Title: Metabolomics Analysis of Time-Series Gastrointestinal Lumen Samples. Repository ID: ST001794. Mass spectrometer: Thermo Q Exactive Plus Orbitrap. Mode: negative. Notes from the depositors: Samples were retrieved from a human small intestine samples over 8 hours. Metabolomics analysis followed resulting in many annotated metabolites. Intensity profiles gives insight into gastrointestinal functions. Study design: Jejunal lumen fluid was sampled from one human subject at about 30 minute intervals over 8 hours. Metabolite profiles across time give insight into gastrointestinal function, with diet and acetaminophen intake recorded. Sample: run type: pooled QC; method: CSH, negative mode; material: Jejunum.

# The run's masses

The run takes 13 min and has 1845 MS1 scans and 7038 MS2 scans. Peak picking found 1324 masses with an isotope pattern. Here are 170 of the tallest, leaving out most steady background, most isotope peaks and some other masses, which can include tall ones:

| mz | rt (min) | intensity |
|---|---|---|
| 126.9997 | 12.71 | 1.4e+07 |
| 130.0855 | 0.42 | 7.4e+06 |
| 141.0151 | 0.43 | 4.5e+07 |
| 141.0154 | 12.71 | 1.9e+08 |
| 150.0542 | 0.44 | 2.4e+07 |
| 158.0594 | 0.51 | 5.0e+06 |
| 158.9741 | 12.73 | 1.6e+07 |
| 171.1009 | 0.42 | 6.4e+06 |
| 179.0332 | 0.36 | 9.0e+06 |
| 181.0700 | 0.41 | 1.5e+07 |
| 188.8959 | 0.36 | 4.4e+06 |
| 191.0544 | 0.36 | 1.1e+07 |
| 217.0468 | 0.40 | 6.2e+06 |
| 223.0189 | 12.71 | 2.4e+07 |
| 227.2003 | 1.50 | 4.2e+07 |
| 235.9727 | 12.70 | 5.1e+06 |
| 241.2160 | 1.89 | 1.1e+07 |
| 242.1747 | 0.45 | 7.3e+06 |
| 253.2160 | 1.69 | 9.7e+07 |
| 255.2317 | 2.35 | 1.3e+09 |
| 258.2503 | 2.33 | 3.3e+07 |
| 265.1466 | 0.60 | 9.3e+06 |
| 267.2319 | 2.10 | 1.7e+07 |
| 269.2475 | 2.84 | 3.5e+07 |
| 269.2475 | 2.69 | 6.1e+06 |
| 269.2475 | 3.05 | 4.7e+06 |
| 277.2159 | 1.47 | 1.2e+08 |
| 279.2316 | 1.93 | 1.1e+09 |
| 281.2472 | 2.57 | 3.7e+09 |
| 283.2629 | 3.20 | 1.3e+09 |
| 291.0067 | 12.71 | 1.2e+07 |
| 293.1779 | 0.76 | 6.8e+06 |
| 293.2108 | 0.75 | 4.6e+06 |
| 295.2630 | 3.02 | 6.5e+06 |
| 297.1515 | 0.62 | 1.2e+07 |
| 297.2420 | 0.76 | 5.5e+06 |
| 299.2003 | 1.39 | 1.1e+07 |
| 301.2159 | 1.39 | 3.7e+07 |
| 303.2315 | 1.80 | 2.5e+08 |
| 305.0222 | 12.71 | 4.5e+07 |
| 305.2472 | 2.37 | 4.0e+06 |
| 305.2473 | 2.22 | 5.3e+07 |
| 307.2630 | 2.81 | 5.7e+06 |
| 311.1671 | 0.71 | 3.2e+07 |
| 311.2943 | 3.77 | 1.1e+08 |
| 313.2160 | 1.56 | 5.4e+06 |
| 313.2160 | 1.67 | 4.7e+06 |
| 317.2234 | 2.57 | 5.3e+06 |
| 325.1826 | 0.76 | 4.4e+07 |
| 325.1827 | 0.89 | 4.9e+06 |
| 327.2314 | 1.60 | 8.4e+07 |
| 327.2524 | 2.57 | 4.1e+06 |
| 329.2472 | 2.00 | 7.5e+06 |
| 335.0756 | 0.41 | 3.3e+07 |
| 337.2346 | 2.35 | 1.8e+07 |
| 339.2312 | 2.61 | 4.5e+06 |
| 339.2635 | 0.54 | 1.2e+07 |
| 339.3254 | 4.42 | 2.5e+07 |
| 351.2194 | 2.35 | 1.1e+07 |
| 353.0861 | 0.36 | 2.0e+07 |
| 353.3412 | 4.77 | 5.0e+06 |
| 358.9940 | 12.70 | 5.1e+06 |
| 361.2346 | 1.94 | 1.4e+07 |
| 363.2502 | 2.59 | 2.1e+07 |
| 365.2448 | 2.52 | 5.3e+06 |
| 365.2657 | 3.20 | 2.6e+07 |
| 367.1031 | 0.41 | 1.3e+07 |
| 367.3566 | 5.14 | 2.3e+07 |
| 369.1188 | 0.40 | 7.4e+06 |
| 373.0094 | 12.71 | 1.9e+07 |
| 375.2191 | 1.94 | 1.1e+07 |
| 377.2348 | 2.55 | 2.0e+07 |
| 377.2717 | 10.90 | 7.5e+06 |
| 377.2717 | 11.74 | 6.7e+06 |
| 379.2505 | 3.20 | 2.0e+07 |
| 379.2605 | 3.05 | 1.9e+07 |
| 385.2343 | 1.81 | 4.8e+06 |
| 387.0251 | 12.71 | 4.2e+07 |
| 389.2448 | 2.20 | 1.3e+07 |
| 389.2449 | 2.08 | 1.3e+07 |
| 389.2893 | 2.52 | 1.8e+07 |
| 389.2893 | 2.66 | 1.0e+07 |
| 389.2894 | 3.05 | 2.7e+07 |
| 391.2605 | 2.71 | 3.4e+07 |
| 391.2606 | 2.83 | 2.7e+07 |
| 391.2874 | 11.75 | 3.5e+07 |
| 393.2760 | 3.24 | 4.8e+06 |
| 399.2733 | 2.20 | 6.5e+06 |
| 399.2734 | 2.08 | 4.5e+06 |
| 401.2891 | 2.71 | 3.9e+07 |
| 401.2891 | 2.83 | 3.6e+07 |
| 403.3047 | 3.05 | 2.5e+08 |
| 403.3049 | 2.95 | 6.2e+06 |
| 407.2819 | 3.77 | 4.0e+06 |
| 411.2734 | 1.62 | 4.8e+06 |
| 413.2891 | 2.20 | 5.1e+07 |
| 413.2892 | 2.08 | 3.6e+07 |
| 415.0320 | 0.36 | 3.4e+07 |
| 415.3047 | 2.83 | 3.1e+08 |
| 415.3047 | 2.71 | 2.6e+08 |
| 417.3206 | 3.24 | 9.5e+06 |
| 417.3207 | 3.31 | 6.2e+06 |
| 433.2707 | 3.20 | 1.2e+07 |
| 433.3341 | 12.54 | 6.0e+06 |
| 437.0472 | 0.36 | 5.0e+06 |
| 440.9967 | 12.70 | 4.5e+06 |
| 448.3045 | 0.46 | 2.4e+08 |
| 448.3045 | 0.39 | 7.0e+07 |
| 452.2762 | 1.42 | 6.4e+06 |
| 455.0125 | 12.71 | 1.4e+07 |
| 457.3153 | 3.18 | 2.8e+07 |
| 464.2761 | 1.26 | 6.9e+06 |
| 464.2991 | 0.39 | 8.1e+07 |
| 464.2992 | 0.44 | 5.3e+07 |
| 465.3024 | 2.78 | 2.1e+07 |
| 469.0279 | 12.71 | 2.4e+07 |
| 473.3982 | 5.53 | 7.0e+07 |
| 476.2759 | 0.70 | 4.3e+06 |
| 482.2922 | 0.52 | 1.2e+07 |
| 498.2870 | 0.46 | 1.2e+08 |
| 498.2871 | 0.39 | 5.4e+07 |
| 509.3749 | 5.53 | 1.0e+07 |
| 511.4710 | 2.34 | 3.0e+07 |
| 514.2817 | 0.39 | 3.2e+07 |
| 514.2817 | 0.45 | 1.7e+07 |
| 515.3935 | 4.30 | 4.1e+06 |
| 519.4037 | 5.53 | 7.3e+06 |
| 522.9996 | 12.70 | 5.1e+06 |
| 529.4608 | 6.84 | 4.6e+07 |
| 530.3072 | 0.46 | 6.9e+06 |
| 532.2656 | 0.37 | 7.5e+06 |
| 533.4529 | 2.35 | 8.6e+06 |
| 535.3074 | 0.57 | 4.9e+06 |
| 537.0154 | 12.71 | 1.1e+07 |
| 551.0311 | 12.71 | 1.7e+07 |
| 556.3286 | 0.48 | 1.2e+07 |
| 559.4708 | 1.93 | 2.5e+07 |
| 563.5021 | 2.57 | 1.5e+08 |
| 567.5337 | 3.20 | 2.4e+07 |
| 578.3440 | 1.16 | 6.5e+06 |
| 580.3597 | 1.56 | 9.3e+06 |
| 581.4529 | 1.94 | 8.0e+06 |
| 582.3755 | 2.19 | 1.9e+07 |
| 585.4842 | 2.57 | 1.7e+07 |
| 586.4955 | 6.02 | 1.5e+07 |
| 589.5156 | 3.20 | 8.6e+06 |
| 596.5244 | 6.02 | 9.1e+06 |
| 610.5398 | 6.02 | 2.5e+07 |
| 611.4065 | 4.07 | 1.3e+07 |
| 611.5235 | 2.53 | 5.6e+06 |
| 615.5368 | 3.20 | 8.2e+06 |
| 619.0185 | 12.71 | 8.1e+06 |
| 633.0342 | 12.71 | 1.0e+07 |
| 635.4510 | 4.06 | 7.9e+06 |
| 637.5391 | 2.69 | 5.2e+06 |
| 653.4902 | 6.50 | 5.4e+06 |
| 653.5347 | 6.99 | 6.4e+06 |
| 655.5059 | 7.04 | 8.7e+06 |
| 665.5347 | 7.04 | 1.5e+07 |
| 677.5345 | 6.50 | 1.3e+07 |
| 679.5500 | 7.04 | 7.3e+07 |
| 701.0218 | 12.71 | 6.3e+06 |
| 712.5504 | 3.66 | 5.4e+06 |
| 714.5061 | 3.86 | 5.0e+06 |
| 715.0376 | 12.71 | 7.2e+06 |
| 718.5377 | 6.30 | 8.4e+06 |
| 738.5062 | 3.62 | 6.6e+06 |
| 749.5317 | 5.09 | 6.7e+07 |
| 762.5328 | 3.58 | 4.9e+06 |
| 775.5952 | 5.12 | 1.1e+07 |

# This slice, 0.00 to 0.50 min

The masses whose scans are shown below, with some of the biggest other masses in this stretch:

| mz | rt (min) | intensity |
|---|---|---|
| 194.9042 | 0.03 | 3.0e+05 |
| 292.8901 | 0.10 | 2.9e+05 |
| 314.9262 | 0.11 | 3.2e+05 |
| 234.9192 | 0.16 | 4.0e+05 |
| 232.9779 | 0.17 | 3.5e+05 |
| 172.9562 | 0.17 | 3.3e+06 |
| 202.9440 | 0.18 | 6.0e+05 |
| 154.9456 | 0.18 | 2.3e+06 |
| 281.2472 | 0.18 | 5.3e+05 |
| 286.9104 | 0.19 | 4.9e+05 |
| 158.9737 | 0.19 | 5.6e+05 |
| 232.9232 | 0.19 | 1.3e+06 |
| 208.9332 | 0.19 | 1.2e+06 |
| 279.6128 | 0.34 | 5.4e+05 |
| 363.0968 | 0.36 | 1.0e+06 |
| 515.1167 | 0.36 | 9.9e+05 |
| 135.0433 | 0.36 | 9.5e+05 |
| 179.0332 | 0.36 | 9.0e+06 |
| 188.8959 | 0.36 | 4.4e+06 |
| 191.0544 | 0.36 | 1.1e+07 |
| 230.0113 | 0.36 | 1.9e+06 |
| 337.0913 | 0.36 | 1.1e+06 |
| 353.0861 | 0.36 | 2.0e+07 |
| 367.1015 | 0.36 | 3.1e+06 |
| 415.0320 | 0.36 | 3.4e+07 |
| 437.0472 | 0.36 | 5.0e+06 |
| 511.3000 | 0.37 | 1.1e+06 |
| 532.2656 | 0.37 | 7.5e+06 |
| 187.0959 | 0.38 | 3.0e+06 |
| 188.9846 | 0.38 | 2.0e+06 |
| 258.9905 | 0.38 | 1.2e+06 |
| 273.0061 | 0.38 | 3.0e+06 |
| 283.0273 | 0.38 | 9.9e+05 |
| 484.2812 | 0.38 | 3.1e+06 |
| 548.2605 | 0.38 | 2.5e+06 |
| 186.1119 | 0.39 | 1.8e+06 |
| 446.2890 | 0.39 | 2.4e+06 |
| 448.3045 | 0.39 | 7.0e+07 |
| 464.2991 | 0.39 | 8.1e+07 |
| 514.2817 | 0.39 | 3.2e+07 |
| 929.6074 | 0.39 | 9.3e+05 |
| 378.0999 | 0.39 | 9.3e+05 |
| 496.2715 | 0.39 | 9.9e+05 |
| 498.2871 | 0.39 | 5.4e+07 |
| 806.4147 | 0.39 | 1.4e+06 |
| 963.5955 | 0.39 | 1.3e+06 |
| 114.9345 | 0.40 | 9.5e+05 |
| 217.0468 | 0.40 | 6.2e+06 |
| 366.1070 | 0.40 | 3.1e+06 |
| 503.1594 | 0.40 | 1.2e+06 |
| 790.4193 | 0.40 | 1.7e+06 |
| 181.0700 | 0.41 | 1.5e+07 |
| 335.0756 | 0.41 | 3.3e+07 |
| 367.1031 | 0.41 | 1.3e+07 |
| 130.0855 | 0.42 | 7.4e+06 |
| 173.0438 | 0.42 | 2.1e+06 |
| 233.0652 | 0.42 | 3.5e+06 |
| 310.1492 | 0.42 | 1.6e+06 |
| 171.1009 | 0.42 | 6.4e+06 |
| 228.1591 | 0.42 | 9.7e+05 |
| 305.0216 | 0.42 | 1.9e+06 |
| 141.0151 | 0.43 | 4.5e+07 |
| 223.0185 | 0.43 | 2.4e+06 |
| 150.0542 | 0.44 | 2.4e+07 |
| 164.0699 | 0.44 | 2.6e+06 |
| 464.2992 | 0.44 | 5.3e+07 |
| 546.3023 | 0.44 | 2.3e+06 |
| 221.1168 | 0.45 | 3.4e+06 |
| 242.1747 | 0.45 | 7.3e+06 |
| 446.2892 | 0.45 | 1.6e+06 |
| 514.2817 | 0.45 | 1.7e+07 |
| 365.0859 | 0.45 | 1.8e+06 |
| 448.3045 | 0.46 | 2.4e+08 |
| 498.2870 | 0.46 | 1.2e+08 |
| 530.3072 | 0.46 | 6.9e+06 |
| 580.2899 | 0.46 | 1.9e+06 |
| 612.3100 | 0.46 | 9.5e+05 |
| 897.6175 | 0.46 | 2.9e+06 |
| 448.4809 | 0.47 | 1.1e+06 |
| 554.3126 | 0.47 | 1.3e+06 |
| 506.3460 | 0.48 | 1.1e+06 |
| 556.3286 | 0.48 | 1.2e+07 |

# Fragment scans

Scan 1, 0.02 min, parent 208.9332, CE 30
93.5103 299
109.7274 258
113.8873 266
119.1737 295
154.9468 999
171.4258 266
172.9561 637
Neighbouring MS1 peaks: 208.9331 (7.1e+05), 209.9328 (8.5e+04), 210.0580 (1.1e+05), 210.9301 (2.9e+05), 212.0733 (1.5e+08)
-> Ion formula C7H4Cl3O-; adduct and structure open. A better scan would help confirm this.

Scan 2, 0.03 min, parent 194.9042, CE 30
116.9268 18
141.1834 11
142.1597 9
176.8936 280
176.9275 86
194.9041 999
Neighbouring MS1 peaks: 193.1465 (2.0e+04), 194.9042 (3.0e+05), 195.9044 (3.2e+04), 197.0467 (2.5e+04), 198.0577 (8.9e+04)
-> Reads as inorganic or metal-containing ion. (p = 0.80)

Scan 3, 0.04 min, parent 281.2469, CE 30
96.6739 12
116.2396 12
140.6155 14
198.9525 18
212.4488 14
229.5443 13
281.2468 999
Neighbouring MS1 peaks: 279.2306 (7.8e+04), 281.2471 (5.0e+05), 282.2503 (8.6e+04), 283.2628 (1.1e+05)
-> Tentative composition C18H33O2-. A better scan would help confirm this.

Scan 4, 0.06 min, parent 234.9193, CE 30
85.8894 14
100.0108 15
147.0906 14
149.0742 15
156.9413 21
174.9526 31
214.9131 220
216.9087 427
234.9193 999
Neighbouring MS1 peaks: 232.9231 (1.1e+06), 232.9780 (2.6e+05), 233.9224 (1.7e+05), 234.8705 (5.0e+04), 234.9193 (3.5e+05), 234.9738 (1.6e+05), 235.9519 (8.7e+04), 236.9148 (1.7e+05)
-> Losses from the precursor: H2O to 216.9087, HF to 214.9131.

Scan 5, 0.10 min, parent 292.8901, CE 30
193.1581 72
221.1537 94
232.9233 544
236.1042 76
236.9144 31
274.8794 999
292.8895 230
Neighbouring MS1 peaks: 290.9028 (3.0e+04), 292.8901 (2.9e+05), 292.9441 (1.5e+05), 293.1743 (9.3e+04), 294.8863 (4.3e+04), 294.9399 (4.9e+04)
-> Reads as inorganic or metal-containing ion. (p = 0.80)

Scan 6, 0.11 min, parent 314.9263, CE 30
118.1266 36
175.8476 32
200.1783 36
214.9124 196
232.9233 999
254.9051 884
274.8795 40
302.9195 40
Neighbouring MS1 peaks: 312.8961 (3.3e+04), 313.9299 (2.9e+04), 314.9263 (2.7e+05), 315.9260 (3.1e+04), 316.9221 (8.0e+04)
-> Reads as inorganic or metal-containing ion. (p = 0.80)

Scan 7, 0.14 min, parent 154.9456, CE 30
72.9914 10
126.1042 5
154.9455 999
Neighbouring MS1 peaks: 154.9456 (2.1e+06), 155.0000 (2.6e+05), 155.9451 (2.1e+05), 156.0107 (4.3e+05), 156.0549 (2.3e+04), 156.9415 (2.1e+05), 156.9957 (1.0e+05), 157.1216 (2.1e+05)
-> Tentative composition C7HCl2-. Possibly formed in the source.

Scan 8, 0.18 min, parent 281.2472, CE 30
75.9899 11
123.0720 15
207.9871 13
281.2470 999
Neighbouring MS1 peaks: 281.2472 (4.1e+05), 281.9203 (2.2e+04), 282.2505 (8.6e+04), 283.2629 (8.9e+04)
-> Tentative composition C18H33O2-.

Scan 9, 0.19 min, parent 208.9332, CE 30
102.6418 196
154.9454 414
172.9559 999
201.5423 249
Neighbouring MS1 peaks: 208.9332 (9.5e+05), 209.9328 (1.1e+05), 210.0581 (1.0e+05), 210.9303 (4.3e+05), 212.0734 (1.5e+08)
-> Likely formula C7H5Cl3O ([M-H]-, ion C7H4Cl3O-). A better scan would help confirm this. (p = 0.82).
Assigned peaks: 172.9559 C7H3Cl2O- (HCl lost)

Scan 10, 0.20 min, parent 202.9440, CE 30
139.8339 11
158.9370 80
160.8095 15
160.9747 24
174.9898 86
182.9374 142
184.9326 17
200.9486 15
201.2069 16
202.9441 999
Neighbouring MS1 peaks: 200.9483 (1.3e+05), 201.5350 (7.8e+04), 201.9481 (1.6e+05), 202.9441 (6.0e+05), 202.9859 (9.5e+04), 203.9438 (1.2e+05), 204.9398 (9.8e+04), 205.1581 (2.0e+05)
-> Reads as inorganic or metal-containing ion. (p = 0.80)

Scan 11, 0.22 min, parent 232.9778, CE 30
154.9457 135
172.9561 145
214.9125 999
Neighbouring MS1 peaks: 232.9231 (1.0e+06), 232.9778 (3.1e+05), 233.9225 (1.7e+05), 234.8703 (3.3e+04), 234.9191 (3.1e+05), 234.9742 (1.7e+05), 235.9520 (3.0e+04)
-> Reads as inorganic or metal-containing ion. (p = 0.80) The spectrum may be mixed.

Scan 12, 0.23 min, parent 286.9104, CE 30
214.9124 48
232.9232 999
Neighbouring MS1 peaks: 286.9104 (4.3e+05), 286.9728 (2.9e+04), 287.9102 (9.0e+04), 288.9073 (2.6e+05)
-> Reads as metal adduct ion. (p = 0.62)

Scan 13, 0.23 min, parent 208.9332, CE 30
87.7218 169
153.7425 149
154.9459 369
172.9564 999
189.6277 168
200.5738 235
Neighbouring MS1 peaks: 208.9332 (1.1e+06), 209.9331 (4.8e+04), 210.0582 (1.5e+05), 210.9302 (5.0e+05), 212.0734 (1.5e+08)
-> Likely formula C7H5Cl3O ([M-H]-, ion C7H4Cl3O-). A better scan would help confirm this. (p = 0.72).
Assigned peaks: 172.9564 C7H3Cl2O- (HCl lost)

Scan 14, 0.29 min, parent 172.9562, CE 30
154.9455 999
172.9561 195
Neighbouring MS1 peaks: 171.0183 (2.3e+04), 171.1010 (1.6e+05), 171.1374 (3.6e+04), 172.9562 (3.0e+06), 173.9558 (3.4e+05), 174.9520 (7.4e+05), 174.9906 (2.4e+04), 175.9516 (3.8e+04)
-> Tentative composition C7H3Cl2O-. Possibly formed in the source. (p = 0.82)

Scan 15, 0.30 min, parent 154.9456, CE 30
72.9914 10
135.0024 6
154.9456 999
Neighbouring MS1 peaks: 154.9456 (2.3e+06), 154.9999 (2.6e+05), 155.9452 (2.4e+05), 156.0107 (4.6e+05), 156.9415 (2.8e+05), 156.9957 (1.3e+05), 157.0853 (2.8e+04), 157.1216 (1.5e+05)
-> Tentative composition C7HCl2-. Possibly formed in the source.

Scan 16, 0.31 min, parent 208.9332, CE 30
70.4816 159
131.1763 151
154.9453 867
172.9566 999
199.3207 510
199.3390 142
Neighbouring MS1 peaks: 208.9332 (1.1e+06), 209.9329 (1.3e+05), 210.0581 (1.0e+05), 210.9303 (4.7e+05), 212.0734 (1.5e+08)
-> Likely formula C7H5Cl3O ([M-H]-, ion C7H4Cl3O-). (p = 0.78).
Assigned peaks: 172.9566 C7H3Cl2O- (HCl lost)

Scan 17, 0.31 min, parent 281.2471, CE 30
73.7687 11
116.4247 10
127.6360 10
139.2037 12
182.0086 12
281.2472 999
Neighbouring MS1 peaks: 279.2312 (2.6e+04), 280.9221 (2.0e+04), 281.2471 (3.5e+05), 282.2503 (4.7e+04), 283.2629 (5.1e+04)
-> Tentative composition C18H33O2-. A better scan would help confirm this.

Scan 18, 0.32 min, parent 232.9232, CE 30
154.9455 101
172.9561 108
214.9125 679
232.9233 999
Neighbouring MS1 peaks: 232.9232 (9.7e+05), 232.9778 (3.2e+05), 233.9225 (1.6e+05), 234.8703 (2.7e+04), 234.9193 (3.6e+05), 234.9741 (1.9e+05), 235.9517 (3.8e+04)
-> Reads as inorganic or metal-containing ion. (p = 0.80)

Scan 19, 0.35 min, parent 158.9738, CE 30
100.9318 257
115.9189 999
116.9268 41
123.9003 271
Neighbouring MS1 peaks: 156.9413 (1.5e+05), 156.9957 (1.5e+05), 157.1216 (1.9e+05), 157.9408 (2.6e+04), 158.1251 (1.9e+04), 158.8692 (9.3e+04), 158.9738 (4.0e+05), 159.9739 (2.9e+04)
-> Reads as inorganic or metal-containing ion. (p = 0.80)

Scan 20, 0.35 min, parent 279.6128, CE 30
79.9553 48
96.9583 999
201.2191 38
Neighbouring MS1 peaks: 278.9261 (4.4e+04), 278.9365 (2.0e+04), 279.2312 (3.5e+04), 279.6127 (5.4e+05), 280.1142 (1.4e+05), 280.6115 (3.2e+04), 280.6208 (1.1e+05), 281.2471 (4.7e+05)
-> Reads as inorganic or metal-containing ion. (p = 0.65)

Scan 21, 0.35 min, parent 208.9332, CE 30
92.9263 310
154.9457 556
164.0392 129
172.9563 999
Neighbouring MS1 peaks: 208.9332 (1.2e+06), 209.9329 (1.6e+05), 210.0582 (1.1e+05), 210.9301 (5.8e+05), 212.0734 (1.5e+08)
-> Likely formula C7H5Cl3O ([M-H]-, ion C7H4Cl3O-). A better scan would help confirm this. (p = 0.77).
Assigned peaks: 172.9563 C7H3Cl2O- (HCl lost)

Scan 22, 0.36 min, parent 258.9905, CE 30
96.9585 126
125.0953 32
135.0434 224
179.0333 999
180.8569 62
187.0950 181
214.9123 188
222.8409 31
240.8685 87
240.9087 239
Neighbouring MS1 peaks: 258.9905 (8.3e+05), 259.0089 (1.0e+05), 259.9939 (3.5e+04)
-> Likely formula C9H8O7S ([M-H]-, ion C9H7O7S-). A better scan would help confirm this. (p = 0.93).
Assigned peaks: 179.0333 C9H7O4- (SO3 lost)

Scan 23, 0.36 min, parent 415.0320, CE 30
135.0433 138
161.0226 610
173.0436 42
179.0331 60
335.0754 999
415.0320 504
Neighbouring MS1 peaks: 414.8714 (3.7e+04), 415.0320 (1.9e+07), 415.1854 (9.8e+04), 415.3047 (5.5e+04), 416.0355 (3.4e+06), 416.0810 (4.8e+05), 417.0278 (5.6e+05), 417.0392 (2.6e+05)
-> Tentative composition C16H15O11S-. This ion alone may not settle the call. (p = 0.61).
Assigned peaks: 415.0320 C16H15O11S- (precursor); 335.0754 C16H15O8- (SO3 lost); 179.0331 C9H7O4-; 161.0226 C9H5O3-

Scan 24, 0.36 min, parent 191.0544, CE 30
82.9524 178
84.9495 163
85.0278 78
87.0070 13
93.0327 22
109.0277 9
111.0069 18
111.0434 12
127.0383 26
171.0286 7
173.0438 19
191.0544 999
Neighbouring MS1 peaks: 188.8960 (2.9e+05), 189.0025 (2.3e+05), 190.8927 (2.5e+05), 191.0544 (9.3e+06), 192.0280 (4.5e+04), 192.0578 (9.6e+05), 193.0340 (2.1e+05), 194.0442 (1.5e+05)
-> Tentative composition C7H11O6-.

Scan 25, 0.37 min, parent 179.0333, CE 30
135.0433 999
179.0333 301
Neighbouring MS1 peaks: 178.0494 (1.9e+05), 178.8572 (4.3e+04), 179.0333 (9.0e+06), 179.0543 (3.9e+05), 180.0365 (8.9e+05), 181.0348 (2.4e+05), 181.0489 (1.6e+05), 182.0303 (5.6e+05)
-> Tentative composition C9H7O4-. A better scan would help confirm this.

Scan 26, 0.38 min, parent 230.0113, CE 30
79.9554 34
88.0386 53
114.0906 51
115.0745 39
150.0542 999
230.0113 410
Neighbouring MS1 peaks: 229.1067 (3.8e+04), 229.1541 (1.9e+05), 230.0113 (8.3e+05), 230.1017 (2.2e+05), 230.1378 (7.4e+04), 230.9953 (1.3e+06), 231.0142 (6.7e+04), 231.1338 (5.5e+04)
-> Ion formula C8H8NO5S-; adduct and structure open. A better scan would help confirm this. Some main peaks are unassigned, so the spectrum may be mixed.

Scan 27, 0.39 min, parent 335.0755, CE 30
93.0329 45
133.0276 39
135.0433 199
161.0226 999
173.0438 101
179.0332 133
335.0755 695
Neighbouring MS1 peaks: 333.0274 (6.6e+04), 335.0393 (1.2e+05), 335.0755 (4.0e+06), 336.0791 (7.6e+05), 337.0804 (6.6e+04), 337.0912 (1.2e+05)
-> Tentative composition C16H15O8-. This ion alone may not settle the call. (p = 0.64).
Assigned peaks: 335.0755 C16H15O8- (precursor); 179.0332 C9H7O4-; 173.0438 C7H9O5-; 161.0226 C9H5O3-

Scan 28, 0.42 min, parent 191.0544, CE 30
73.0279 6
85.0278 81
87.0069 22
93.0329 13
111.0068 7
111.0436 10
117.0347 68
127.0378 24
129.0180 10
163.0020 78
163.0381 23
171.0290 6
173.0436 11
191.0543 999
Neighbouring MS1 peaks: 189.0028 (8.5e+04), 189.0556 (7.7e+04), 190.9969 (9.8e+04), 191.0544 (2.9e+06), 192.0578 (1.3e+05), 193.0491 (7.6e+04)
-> Ion formula C7H11O6-; adduct and structure open. A better scan would help confirm this.

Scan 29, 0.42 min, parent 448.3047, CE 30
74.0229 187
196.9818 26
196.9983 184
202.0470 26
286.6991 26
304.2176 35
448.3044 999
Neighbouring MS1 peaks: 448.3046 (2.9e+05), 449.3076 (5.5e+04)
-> Tentative composition C26H42NO5-. Possibly formed in the source.

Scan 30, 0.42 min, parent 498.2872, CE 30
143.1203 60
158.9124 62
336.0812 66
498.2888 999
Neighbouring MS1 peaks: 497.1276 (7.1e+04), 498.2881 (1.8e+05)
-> Tentative composition C26H44NO6S-.

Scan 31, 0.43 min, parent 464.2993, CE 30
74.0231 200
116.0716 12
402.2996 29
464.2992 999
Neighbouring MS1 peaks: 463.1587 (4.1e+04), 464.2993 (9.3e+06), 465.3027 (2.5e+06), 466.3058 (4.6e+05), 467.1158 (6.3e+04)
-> Ion formula C26H42NO6-; adduct and structure open.

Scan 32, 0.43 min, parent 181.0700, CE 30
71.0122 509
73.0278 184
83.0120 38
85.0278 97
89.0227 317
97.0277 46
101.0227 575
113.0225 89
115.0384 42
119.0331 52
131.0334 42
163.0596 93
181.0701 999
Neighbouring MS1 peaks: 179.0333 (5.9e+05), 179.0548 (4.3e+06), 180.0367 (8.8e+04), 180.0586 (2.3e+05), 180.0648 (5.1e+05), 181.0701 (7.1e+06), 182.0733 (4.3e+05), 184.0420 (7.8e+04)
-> Tentative composition C6H13O6-. Possibly formed in the source. Some main peaks are unassigned, so the spectrum may be mixed.

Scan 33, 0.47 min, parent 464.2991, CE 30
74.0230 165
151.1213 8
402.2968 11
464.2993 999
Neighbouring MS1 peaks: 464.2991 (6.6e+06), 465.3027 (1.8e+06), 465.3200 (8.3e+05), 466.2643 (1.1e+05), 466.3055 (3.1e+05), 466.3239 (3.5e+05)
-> Tentative composition C26H42NO6-.

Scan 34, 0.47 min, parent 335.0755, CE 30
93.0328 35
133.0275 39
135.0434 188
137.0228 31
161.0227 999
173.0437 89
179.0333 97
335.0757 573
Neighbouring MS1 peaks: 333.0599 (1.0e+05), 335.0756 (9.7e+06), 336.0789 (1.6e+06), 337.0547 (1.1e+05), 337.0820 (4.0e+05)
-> Tentative composition C16H15O8-. This ion alone may not settle the call. (p = 0.81).
Assigned peaks: 335.0757 C16H15O8- (precursor); 179.0333 C9H7O4-; 173.0437 C7H9O5-; 161.0227 C9H5O3-

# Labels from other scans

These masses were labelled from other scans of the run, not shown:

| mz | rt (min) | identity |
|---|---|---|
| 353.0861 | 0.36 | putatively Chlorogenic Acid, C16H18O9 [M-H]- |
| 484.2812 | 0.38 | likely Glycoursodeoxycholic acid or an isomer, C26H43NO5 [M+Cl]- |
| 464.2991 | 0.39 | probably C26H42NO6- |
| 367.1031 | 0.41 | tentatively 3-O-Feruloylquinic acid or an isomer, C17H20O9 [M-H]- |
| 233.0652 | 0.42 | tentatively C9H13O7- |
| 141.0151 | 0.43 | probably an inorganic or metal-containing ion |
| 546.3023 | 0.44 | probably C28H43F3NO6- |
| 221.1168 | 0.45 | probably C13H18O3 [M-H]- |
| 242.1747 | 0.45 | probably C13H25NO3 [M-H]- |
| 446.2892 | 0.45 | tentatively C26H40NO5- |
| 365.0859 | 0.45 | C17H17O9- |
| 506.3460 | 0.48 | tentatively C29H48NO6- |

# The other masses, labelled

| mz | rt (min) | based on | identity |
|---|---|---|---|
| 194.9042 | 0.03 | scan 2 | probably an inorganic or metal-containing ion |
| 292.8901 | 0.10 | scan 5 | probably an inorganic or metal-containing ion |
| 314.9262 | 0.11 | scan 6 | probably an inorganic or metal-containing ion |
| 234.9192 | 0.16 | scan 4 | not assigned |
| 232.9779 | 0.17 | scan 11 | probably an inorganic or metal-containing ion |
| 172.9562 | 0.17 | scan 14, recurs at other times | tentatively C7H3Cl2O- (perhaps background, or a peak's tail) |
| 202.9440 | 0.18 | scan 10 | probably an inorganic or metal-containing ion |
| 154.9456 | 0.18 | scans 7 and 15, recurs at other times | tentatively C7HCl2- (perhaps background, or a peak's tail) |
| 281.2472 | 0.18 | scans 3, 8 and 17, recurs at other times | tentatively C18H33O2- (perhaps background, or a peak's tail) |
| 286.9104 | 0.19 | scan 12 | probably a metal adduct ion |
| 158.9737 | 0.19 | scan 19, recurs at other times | probably an inorganic or metal-containing ion (perhaps background, or a peak's tail) |
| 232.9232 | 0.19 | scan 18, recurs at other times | probably an inorganic or metal-containing ion (perhaps background, or a peak's tail) |
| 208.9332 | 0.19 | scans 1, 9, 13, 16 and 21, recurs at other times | probably C7H5Cl3O [M-H]- (perhaps background, or a peak's tail) |
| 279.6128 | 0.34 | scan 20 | probably an inorganic or metal-containing ion |
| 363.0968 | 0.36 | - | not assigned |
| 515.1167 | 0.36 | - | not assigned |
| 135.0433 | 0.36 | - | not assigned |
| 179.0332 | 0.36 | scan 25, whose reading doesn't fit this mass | not assigned |
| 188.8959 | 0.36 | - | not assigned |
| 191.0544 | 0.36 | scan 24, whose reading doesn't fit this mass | not assigned |
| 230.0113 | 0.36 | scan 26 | probably C8H8NO5S- (the spectrum may be mixed) |
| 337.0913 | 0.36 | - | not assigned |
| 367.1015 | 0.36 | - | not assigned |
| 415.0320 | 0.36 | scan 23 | tentatively C16H15O11S- |
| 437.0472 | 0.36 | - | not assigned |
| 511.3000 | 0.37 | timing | probably [M+NO3]- of the molecule that gives 484.2812 (likely Glycoursodeoxycholic acid or an isomer) |
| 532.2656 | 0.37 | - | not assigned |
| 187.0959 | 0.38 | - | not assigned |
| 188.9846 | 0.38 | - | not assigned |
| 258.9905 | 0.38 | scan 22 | probably C9H8O7S [M-H]- |
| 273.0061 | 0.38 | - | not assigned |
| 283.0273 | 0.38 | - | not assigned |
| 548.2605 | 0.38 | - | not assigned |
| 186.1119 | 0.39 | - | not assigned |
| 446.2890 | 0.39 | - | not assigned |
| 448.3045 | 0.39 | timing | probably [M-H]- of the molecule that gives 484.2812 (likely Glycoursodeoxycholic acid or an isomer) |
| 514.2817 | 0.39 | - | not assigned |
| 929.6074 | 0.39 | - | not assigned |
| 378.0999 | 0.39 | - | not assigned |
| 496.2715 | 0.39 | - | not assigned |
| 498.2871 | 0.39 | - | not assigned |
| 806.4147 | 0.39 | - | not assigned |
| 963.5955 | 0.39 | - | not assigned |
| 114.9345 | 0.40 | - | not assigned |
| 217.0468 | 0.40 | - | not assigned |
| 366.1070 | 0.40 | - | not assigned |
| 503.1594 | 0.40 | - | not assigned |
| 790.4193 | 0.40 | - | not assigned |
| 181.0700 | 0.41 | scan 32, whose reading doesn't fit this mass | not assigned |
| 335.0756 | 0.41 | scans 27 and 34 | tentatively C16H15O8- |
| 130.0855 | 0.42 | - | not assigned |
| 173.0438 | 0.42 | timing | probably an in-source fragment of the molecule that gives 335.0756 (tentatively C16H15O8-) |
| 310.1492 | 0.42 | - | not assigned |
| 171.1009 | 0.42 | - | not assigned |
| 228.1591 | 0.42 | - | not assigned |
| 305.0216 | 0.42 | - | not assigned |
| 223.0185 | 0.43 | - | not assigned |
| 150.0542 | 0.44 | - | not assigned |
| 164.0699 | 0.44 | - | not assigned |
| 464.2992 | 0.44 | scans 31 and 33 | probably C26H42NO6- |
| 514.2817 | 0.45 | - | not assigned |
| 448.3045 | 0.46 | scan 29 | tentatively C26H42NO5-, which with 530.3072 and 897.6175 fits [M-H]- of C26H43NO5 |
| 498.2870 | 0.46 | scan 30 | tentatively C26H44NO6S- |
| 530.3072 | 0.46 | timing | probably [M-H+CH3COONa]- of the molecule that gives 448.3045 (tentatively C26H43NO5) |
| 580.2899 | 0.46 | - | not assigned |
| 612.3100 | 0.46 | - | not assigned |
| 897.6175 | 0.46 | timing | probably [2M-H]- of the molecule that gives 448.3045 (tentatively C26H43NO5) |
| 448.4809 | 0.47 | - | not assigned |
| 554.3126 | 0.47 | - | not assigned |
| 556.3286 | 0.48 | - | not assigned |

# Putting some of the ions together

- At 0.38 min, 3 masses probably come from one molecule, likely Glycoursodeoxycholic acid or an isomer (C26H43NO5): 484.2812 [M+Cl]-, 448.3045 [M-H]- and 511.3000 [M+NO3]-.
- At 0.46 min, 3 masses probably come from one molecule, C26H43NO5: 448.3045 [M-H]-, 530.3072 [M-H+CH3COONa]- and 897.6175 [2M-H]-.